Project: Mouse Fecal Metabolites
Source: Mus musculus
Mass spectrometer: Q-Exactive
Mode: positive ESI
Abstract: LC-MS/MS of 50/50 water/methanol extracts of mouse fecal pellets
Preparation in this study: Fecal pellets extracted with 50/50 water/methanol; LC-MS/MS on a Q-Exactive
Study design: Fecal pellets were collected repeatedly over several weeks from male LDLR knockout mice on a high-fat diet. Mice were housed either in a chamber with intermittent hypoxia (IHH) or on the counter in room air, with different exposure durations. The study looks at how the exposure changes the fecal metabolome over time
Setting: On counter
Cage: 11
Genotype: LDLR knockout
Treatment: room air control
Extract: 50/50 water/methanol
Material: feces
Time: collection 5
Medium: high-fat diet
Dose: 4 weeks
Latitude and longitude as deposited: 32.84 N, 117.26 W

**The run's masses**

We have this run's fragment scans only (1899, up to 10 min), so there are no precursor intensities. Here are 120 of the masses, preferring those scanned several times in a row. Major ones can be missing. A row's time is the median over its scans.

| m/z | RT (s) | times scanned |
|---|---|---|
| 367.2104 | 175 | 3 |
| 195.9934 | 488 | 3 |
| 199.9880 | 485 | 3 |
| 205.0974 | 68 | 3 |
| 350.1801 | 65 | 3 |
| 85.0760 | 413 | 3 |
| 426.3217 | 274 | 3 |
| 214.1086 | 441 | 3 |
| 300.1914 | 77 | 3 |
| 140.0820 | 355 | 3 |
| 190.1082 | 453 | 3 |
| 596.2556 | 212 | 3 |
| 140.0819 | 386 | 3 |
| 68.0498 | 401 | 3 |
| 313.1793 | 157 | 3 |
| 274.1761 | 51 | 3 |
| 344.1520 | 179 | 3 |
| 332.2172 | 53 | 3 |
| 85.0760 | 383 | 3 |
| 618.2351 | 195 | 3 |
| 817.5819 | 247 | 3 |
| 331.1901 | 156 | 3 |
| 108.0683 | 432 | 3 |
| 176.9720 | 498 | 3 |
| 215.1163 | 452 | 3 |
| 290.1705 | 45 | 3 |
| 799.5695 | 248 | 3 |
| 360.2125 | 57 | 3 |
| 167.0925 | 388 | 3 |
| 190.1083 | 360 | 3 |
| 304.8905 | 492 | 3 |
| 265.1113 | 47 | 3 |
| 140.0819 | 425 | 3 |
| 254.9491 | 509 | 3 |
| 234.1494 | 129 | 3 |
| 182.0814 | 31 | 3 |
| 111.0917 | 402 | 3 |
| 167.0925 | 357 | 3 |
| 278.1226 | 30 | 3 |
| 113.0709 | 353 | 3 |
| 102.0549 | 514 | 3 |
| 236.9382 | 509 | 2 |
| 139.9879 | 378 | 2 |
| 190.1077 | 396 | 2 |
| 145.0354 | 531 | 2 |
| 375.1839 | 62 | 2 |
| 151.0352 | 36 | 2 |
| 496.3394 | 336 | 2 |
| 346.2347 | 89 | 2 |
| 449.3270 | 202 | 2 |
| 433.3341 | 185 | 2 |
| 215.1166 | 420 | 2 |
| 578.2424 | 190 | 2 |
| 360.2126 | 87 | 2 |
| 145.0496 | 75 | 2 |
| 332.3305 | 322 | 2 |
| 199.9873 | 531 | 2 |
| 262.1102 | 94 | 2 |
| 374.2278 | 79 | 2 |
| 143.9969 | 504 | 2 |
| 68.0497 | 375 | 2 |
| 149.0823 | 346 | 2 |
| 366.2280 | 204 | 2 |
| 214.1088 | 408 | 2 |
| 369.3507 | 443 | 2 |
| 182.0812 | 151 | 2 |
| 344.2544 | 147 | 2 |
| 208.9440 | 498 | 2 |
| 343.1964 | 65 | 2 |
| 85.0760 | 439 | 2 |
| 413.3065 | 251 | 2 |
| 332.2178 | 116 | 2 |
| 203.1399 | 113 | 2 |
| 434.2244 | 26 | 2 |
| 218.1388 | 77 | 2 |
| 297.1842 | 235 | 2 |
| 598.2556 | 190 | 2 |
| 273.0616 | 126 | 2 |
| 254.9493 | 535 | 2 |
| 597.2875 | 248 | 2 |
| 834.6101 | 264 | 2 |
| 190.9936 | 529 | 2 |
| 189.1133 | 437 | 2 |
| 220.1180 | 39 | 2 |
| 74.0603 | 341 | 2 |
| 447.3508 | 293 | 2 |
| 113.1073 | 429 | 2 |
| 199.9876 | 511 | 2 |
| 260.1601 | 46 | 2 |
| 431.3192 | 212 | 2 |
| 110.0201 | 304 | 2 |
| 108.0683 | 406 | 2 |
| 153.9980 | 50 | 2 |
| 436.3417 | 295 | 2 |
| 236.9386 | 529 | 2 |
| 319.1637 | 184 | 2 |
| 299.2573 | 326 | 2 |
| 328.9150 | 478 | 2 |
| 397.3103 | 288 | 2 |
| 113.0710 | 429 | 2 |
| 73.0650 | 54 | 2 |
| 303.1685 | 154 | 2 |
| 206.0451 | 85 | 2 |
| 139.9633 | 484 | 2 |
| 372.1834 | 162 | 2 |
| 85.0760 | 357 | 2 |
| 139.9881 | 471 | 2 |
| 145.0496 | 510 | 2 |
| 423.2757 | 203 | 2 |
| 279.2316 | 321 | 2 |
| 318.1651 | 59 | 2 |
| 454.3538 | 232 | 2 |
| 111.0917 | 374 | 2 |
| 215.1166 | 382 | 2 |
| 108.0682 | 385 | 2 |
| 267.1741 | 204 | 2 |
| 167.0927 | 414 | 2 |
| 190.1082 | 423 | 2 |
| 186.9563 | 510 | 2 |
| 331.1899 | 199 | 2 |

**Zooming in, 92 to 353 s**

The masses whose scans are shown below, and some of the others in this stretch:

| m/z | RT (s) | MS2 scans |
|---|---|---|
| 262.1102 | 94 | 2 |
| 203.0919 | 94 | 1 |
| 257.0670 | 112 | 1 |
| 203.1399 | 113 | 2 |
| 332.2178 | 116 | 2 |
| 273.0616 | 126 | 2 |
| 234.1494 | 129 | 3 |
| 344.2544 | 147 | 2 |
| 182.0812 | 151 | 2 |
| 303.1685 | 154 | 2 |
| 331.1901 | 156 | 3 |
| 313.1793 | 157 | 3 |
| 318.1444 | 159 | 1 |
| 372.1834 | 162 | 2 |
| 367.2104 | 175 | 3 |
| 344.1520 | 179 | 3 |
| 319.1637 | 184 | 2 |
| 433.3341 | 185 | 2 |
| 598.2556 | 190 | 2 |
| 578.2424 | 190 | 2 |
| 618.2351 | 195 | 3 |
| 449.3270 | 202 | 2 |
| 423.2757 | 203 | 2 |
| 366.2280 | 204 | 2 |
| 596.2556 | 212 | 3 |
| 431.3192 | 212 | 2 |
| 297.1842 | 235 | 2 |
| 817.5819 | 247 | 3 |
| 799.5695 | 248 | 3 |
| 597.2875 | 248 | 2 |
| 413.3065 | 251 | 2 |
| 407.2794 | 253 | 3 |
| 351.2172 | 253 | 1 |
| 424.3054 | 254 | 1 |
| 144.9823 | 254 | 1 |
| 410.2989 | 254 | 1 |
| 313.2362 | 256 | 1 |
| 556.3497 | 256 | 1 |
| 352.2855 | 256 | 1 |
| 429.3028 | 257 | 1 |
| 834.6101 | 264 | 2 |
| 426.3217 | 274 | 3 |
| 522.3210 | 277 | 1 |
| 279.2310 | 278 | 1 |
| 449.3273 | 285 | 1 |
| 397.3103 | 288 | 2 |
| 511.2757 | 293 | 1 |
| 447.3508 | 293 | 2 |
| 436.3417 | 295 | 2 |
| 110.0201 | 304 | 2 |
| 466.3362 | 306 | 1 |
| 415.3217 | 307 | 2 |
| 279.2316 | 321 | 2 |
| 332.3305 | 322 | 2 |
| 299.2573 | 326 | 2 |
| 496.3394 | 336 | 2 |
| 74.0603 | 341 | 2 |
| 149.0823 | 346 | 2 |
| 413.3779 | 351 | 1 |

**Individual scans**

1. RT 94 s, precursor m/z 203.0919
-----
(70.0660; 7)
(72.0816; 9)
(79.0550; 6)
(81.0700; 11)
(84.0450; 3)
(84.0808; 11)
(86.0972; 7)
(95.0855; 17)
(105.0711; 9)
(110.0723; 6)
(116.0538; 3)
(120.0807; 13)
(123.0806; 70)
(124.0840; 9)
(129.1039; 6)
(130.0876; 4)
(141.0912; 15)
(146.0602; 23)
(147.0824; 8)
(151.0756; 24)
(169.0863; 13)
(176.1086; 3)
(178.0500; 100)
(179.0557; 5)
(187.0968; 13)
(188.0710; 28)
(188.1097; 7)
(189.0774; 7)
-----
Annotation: Low-mass fragments fit 120.0807 C8H10N+, 95.0855 C7H11+, 84.0808 C5H10N+, 81.0700 C6H9+, 72.0816 C4H10N+. No confident formula. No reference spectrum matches.

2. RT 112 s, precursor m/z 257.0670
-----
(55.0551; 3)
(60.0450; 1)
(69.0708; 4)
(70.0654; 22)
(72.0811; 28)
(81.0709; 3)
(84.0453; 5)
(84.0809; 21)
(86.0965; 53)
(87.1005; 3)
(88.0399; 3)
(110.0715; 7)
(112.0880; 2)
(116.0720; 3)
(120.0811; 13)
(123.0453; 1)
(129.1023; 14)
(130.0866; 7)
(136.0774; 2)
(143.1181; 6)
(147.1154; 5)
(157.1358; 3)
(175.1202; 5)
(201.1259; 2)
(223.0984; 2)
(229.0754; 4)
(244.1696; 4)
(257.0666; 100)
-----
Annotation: Tentative composition C11H14NO4S+. What was isolated is the M+1 isotope of that ion.

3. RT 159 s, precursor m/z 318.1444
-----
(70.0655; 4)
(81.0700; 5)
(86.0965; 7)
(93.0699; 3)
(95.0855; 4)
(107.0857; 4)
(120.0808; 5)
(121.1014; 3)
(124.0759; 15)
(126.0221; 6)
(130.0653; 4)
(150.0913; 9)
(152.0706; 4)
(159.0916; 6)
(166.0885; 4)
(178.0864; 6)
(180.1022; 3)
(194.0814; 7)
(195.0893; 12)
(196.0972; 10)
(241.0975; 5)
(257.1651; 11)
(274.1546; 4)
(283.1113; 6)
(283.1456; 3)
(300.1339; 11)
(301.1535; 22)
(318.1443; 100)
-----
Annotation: Losses from the precursor: H2O to 300.1339, CO2 to 274.1546. Low-mass fragments fit 159.0916 C10H11N2+, 120.0808 C8H10N+, 107.0857 C8H11+, 86.0965 C5H12N+, 81.0700 C6H9+. No confident formula. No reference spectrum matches.

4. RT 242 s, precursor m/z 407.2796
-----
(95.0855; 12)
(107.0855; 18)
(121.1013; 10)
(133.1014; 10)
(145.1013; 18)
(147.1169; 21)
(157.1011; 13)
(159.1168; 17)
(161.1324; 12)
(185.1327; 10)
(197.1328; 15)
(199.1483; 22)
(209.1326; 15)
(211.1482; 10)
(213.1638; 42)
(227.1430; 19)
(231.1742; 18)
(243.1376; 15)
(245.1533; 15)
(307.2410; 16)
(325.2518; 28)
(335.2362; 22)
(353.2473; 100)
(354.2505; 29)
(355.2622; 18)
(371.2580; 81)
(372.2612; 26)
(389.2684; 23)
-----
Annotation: Fragments: 371.2580 C24H35O3+, 353.2473 C24H33O2+. Putatively 3-alpha-7-beta-12-keto (C24H38O5, [M+H]+): C12CC(O)CCC1(C)C1CC(=O)C3(C)C(C(C)CCC(=O)O)CCC3C1C(O)C2. Compound class: Lipids and lipid-like molecules > Steroids and steroid derivatives.

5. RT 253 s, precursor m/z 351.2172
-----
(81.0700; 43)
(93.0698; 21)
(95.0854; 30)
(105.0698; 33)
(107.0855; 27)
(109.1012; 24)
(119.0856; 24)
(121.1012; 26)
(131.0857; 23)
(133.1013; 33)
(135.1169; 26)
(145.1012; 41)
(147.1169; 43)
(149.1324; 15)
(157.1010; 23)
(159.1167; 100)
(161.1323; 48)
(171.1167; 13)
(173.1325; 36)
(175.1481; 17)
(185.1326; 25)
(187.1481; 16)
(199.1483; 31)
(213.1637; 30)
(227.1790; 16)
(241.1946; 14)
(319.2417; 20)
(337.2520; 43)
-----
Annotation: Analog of 7-hydroxy-10-(hydroxymethyl)-4,8,11,15-tetramethylbicyclo[11.2.0]pentadeca-4,8,14-trien-6-one (CC1=CC(=O)C(O)C(C)=CC(CO)C(C)CC2C=C(C)C2CC1); mass difference +31.9898, +O2. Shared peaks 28, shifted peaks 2. Formula C20H30O5, [M+H]+. The formula is firmer than the structure.

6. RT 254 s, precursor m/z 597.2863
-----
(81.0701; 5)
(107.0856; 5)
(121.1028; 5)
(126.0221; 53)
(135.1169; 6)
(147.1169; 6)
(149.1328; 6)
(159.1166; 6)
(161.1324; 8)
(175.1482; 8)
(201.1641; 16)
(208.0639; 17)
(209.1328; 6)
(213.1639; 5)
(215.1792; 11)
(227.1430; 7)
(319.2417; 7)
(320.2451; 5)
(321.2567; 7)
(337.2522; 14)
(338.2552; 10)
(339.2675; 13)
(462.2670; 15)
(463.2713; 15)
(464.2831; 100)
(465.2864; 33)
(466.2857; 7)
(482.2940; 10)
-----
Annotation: Assigned ions: 464.2831 C22H42NO9+, 463.2713 C23H43O7S+, 339.2675 C24H35O+, 208.0639 C7H14NO4S+, 201.1641 C15H21+, 126.0221 C2H8NO3S+. Tentatively Taurochenodeoxycholic acid 3-sulfate, CC(CCC(=O)NCCS(=O)(=O)O)C1CCC2C3C(O)CC4CC(OS(=O)(=O)O)CCC4(C)C3CCC12C or a related isomer (C26H45NO9S2, [M+NH4]+).
Structure candidates for C26H45NO9S2 [M+NH4]+, most likely first: Taurochenodeoxycholic acid 3-sulfate, CC(CCC(=O)NCCS(=O)(=O)O)C1CCC2C3C(O)CC4CC(OS(=O)(=O)O)CCC4(C)C3CCC12C 18%; Taurochenodeoxycholic acid 7-sulfate, CC(CCC(=O)NCCS(=O)(=O)O)C1CCC2C3C(OS(=O)(=O)O)CC4CC(O)CCC4(C)C3CCC12C 4%; something else 78%

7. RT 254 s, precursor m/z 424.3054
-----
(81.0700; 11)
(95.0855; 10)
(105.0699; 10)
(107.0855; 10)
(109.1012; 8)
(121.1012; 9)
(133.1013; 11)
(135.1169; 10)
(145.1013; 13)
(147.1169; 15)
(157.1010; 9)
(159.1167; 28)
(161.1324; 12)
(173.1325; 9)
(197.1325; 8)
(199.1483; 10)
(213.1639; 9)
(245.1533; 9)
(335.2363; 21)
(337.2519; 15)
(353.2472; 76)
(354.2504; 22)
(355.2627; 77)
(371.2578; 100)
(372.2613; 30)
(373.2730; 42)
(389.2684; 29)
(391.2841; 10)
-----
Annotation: Elutes with scan 4, and together they fit one molecule, C24H38O5, as [M+H]+ there and [M+NH4]+ here. Losses from the precursor: H2O + NH3 to 389.2684. Tentatively 3-alpha-7-beta-12-keto, CC(CCC(=O)O)C1CCC2C3C(O)CC4CC(O)CCC4(C)C3CC(=O)C12C or a related isomer (C24H38O5, [M+NH4]+). Class: Steroids and steroid derivatives.
Structure candidates for C24H38O5 [M+NH4]+, most likely first: 3-alpha-7-beta-12-keto, CC(CCC(=O)O)C1CCC2C3C(O)CC4CC(O)CCC4(C)C3CC(=O)C12C 16%; CC(CCC(=O)O)C1CCC2C3C(O)C(=O)C4CC(O)CCC4(C)C3CCC12C 8%; CC(CCC(=O)O)C1CCC2C3CCC4CC(O)CCC4(C)C3CC(=O)OC12C 6%; CC(CCC(=O)O)C1CCC2C3C(O)CC4CC(O)CCC4(C)C3C(=O)CC12C 4%; 3alpha,12beta-Dihydroxy-11-oxo-5beta-cholan-24-oic Acid, CC(CCC(=O)O)C1CCC2C3CCC4CC(O)CCC4(C)C3C(=O)C(O)C12C 4%; something else 62%

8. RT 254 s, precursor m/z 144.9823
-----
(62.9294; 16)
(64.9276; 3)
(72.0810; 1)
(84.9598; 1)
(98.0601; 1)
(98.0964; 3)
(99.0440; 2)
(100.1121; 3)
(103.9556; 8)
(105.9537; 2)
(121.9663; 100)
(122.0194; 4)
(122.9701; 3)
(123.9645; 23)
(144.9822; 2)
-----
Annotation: Likely inorganic or metal-containing ion.

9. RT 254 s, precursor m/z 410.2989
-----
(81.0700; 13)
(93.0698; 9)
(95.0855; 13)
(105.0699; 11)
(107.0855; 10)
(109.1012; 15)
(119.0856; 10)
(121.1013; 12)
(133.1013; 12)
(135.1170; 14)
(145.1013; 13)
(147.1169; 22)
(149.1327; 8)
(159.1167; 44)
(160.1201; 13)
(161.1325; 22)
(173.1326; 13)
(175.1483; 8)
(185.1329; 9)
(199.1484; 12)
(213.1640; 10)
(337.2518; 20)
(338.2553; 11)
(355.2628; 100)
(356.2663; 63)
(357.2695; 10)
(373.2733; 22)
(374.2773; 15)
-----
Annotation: Losses from the precursor: 2 H2O to 374.2773, 3 H2O to 356.2663. Likely Muricholic acid, CC(CCC(=O)O)C1CCC2C3C(O)C(O)C4CC(O)CCC4(C)C3CCC12C or a close isomer (C24H40O5, [M+H]+). What was isolated is the M+1 isotope of that ion.

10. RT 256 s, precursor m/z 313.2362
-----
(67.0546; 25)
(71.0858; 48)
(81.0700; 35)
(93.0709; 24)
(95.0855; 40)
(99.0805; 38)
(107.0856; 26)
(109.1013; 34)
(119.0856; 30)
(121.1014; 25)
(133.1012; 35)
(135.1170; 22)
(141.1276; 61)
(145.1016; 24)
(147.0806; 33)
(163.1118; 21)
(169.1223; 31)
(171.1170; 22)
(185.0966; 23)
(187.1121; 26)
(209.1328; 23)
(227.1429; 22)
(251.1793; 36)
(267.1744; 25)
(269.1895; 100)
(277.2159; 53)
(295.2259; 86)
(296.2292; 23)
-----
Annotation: Losses from the precursor: H2O to 295.2259, 2 H2O to 277.2159. Fragments: 295.2259 C18H31O3+, 277.2159 C18H29O2+, 141.1276 C9H17O+. Ion formula C18H33O4+; adduct and structure open.

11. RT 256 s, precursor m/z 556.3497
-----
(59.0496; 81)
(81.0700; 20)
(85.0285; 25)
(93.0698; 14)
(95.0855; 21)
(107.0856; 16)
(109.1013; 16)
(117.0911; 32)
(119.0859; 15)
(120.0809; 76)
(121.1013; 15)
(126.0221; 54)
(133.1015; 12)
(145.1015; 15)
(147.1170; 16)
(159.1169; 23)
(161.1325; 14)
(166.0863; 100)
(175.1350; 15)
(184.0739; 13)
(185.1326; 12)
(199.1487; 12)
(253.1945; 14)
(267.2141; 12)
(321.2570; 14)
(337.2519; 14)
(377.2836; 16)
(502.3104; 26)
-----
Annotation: Low-mass fragments fit 159.1169 C12H15+, 120.0809 C8H10N+, 95.0855 C7H11+, 85.0285 C4H5O2+, 59.0496 C3H7O+. No confident formula. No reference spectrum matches.

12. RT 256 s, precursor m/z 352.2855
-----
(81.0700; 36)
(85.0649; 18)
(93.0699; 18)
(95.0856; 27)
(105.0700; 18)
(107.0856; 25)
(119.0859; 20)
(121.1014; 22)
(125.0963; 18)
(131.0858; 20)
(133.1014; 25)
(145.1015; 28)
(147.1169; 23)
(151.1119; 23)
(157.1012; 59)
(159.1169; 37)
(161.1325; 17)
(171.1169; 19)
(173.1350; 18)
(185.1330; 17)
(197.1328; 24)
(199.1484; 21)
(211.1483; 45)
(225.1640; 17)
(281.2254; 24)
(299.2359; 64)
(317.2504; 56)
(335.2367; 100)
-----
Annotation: Assigned ions: 299.2359 C21H31O+, 159.1169 C12H15+, 157.1012 C12H13+, 145.1015 C11H13+, 95.0856 C7H11+, 81.0700 C6H9+. Ion C21H38NO3+, likely [M+NH4]+ of C21H34O3; structure open.
Structure candidates for C21H34O3 [M+NH4]+, most likely first: CC(=O)C1CCC2C3CC(O)C4CC(O)CCC4(C)C3CCC12C 34%; 5alpha-pregnan-3alpha,11beta-diol-20-one, CC(=O)C1CCC2C3CCC4CC(O)CCC4(C)C3C(O)CC12C 24%; CC(=O)C1(O)CCC2C3CCC4CC(O)CCC4(C)C3CCC21C 7%; 3alpha,12alpha-Dihydroxy-5beta-pregnan-20-one, CC(=O)C1CCC2C3CCC4CC(O)CCC4(C)C3CC(O)C12C 6%; CCC1C(=O)CC2C3CCC4CC(O)C(O)CC4(C)C3CCC12C 3%; something else 26%

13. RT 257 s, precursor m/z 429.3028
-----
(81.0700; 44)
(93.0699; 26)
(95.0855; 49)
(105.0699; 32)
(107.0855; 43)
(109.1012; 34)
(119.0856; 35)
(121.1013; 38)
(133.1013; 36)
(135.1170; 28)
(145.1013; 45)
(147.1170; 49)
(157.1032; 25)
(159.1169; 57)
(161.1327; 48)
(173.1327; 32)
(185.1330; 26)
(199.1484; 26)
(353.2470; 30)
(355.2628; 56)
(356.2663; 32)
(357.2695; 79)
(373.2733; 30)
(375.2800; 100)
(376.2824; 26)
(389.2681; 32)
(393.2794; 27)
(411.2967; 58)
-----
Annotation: Low-mass fragments fit 161.1327 C12H17+, 159.1169 C12H15+, 147.1170 C11H15+, 145.1013 C11H13+, 95.0855 C7H11+. No confident formula. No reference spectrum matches.

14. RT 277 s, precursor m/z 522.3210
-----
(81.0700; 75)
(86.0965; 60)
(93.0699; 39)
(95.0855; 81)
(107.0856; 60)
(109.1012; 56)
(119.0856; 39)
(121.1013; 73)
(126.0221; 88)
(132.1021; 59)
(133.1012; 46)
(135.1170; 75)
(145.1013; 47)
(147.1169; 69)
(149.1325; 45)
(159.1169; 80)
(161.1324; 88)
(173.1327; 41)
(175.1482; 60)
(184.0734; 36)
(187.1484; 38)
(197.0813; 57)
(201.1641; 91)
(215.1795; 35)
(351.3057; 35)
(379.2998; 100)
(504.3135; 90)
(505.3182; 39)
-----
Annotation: Assigned product ions: 504.3135 C32H42NO4+, 379.2998 C27H39O+, 201.1641 C15H21+, 161.1324 C12H17+, 159.1169 C12H15+, 95.0855 C7H11+. Formula only (level 4): ion C32H44NO5+; adduct uncertain.

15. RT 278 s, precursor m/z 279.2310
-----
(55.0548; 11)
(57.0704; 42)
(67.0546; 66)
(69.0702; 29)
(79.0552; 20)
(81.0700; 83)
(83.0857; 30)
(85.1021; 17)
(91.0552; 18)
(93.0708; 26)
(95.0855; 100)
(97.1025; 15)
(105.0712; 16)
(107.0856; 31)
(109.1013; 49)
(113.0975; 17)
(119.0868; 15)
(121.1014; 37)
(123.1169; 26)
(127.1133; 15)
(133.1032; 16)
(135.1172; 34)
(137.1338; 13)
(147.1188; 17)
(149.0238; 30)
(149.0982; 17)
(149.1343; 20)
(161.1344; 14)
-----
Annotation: Peaks explained: 95.0855 C7H11+, 81.0700 C6H9+. C18H32O3, seen as [M+H-H2O]+: FA 18:2;O. Class: fatty acid.

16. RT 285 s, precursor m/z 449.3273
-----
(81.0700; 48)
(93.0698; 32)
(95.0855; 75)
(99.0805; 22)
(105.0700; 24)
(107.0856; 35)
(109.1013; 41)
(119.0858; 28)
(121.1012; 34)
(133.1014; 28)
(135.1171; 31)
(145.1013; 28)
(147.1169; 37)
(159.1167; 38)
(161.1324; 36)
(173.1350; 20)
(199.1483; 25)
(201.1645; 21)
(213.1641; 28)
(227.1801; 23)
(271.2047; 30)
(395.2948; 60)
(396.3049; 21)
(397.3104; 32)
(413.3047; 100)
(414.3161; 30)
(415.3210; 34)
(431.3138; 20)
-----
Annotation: Assigned product ions: 413.3047 C27H41O3+, 395.2948 C27H39O2+, 109.1013 C8H13+. Level 3: related to the [M+H-H2O]+ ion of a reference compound, CC(CCC(=O)O)C1CCC2C3C(O)C(C)C4CC(O)CCC4(C)C3CC(O)C12C, with +C2H4O (+44.0262 Da). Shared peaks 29, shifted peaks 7. Ion formula C27H45O5+. The scaffold is a hypothesis.

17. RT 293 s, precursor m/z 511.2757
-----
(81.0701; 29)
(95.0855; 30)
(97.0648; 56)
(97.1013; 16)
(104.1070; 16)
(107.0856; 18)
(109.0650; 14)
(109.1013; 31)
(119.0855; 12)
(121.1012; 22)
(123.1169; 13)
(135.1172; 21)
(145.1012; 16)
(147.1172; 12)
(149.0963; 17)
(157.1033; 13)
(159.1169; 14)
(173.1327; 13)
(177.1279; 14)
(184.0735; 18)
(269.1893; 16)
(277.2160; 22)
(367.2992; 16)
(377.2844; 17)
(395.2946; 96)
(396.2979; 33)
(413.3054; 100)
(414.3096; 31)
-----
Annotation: Assigned ions: 413.3054 C27H41O3+, 109.1013 C8H13+, 97.0648 C6H9O+. Ion C27H43O7S+, likely [M+H]+ of C27H42O7S; structure open. Class: Steroids and steroid derivatives.

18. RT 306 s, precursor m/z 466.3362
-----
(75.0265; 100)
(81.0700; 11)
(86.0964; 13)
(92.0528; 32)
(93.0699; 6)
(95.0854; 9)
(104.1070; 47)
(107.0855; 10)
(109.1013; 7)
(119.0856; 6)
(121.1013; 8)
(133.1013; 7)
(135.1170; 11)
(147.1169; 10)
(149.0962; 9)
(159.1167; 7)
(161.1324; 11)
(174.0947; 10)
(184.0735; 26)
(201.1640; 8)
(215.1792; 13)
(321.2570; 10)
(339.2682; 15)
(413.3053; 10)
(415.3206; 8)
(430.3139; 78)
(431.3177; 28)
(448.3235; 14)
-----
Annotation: Assigned ions: 430.3139 C27H44NOS+, 75.0265 C3H7S+. Tentative composition C27H48NO3S+.
Structure candidates for C27H47NO3S [M+H]+, most likely first: CSCCNC(=O)CCC(C)C1CCC2C3CCC4CC(O)CCC4(C)C3CC(O)C12C 35%; CSCCNC(=O)CCC(C)C1CCC2C3C(O)CC4CC(O)CCC4(C)C3CCC12C 11%; something else 54%

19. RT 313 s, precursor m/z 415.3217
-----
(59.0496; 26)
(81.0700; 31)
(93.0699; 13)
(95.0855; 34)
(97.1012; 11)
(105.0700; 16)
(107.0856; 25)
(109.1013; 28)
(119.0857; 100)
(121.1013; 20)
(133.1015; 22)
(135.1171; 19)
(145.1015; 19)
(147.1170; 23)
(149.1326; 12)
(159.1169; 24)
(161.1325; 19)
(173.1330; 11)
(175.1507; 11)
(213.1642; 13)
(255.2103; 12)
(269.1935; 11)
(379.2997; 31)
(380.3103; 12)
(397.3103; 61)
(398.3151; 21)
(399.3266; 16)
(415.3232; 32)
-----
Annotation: Peaks explained: 397.3103 C27H41O2+, 379.2997 C27H39O+, 119.0857 C9H11+, 109.1013 C8H13+, 95.0855 C7H11+, 81.0700 C6H9+. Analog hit: Asiatic Acid | CC1CCC2(C(=O)O)CCC3(C)C(=CCC4C5(C)CC(O)C(O)C(C)(CO)C5CCC43C)C2C1C | [M+H-H2O]+ | delta -56.0262 | -C3H4O. 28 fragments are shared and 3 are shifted. Ion formula C27H43O3+. Treat the relationship as a lead only.

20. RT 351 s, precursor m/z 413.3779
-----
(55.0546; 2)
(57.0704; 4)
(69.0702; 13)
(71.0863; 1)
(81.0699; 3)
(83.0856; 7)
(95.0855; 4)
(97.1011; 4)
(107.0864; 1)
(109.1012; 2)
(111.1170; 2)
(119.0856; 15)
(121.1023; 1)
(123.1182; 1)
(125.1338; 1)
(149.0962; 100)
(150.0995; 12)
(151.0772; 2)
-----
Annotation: Assigned ions: 149.0962 C10H13O+, 119.0856 C9H11+, 83.0856 C6H11+, 69.0702 C5H9+. Ion formula C29H49O+; adduct and structure open. Class: Prenol lipids.

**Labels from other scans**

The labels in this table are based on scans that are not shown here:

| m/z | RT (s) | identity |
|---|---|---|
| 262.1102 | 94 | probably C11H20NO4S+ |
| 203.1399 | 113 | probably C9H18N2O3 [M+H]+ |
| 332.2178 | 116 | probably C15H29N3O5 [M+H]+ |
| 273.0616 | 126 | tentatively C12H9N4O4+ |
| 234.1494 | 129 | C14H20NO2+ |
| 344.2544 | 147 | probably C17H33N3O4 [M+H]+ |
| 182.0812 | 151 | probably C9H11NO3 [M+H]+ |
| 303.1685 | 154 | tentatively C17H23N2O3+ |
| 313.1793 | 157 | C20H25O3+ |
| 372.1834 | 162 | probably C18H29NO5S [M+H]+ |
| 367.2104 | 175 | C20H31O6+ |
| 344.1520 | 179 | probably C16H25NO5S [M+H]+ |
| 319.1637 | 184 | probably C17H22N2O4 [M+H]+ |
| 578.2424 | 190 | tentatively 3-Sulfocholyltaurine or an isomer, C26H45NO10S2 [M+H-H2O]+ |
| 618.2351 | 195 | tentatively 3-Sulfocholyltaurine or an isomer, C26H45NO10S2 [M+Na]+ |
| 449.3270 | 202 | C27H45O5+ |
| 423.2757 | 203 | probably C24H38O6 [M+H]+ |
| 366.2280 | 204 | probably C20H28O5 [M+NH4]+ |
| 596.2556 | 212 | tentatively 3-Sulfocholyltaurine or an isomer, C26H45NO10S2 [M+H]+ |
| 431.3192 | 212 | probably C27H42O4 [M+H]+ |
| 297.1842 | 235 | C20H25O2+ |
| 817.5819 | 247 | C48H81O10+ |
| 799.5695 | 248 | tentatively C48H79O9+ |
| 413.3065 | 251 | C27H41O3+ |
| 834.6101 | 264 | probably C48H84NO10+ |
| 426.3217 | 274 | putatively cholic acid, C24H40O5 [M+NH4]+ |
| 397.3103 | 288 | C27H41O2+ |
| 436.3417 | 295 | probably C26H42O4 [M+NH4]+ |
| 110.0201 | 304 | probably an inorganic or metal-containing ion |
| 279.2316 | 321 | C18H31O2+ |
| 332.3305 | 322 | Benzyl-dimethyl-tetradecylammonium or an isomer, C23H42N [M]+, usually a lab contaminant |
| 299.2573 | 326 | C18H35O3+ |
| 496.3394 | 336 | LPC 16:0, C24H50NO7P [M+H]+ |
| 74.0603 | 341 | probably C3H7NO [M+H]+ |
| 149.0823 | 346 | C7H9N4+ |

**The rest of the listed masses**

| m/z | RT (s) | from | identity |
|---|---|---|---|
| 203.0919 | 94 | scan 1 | not assigned |
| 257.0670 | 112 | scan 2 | perhaps an isotope peak of C11H14NO4S+ |
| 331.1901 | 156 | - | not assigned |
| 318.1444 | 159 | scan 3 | not assigned |
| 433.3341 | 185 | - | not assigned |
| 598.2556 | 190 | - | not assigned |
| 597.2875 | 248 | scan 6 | tentatively Taurochenodeoxycholic acid 3-sulfate or an isomer, C26H45NO9S2 [M+NH4]+ |
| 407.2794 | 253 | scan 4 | putatively 3-alpha-7-beta-12-keto, C24H38O5 [M+H]+ |
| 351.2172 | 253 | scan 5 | probably C20H30O5 [M+H]+ |
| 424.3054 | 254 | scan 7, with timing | probably [M+NH4]+ of the molecule that gives 407.2794 (putatively 3-alpha-7-beta-12-keto) |
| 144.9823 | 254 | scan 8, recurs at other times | probably an inorganic or metal-containing ion (perhaps background, or a peak's tail) |
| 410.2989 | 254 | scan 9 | perhaps an isotope peak of C24H41O5+ |
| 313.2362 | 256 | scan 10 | C18H33O4+ |
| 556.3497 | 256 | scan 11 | not assigned |
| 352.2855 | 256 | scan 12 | probably C21H34O3 [M+NH4]+ |
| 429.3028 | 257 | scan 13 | not assigned |
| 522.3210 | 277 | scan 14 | C32H44NO5+ |
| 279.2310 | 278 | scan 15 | putatively FA 18:2;O, C18H32O3 [M+H-H2O]+ |
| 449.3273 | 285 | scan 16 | C27H45O5+ |
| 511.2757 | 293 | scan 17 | probably C27H42O7S [M+H]+ |
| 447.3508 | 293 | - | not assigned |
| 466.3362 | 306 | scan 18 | tentatively C27H48NO3S+ |
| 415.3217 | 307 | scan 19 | C27H43O3+ |
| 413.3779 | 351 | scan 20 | C29H49O+ |

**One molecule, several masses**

- At 253 s, 2 masses probably come from one molecule, putatively 3-alpha-7-beta-12-keto (C24H38O5): 407.2794 [M+H]+ and 424.3054 [M+NH4]+.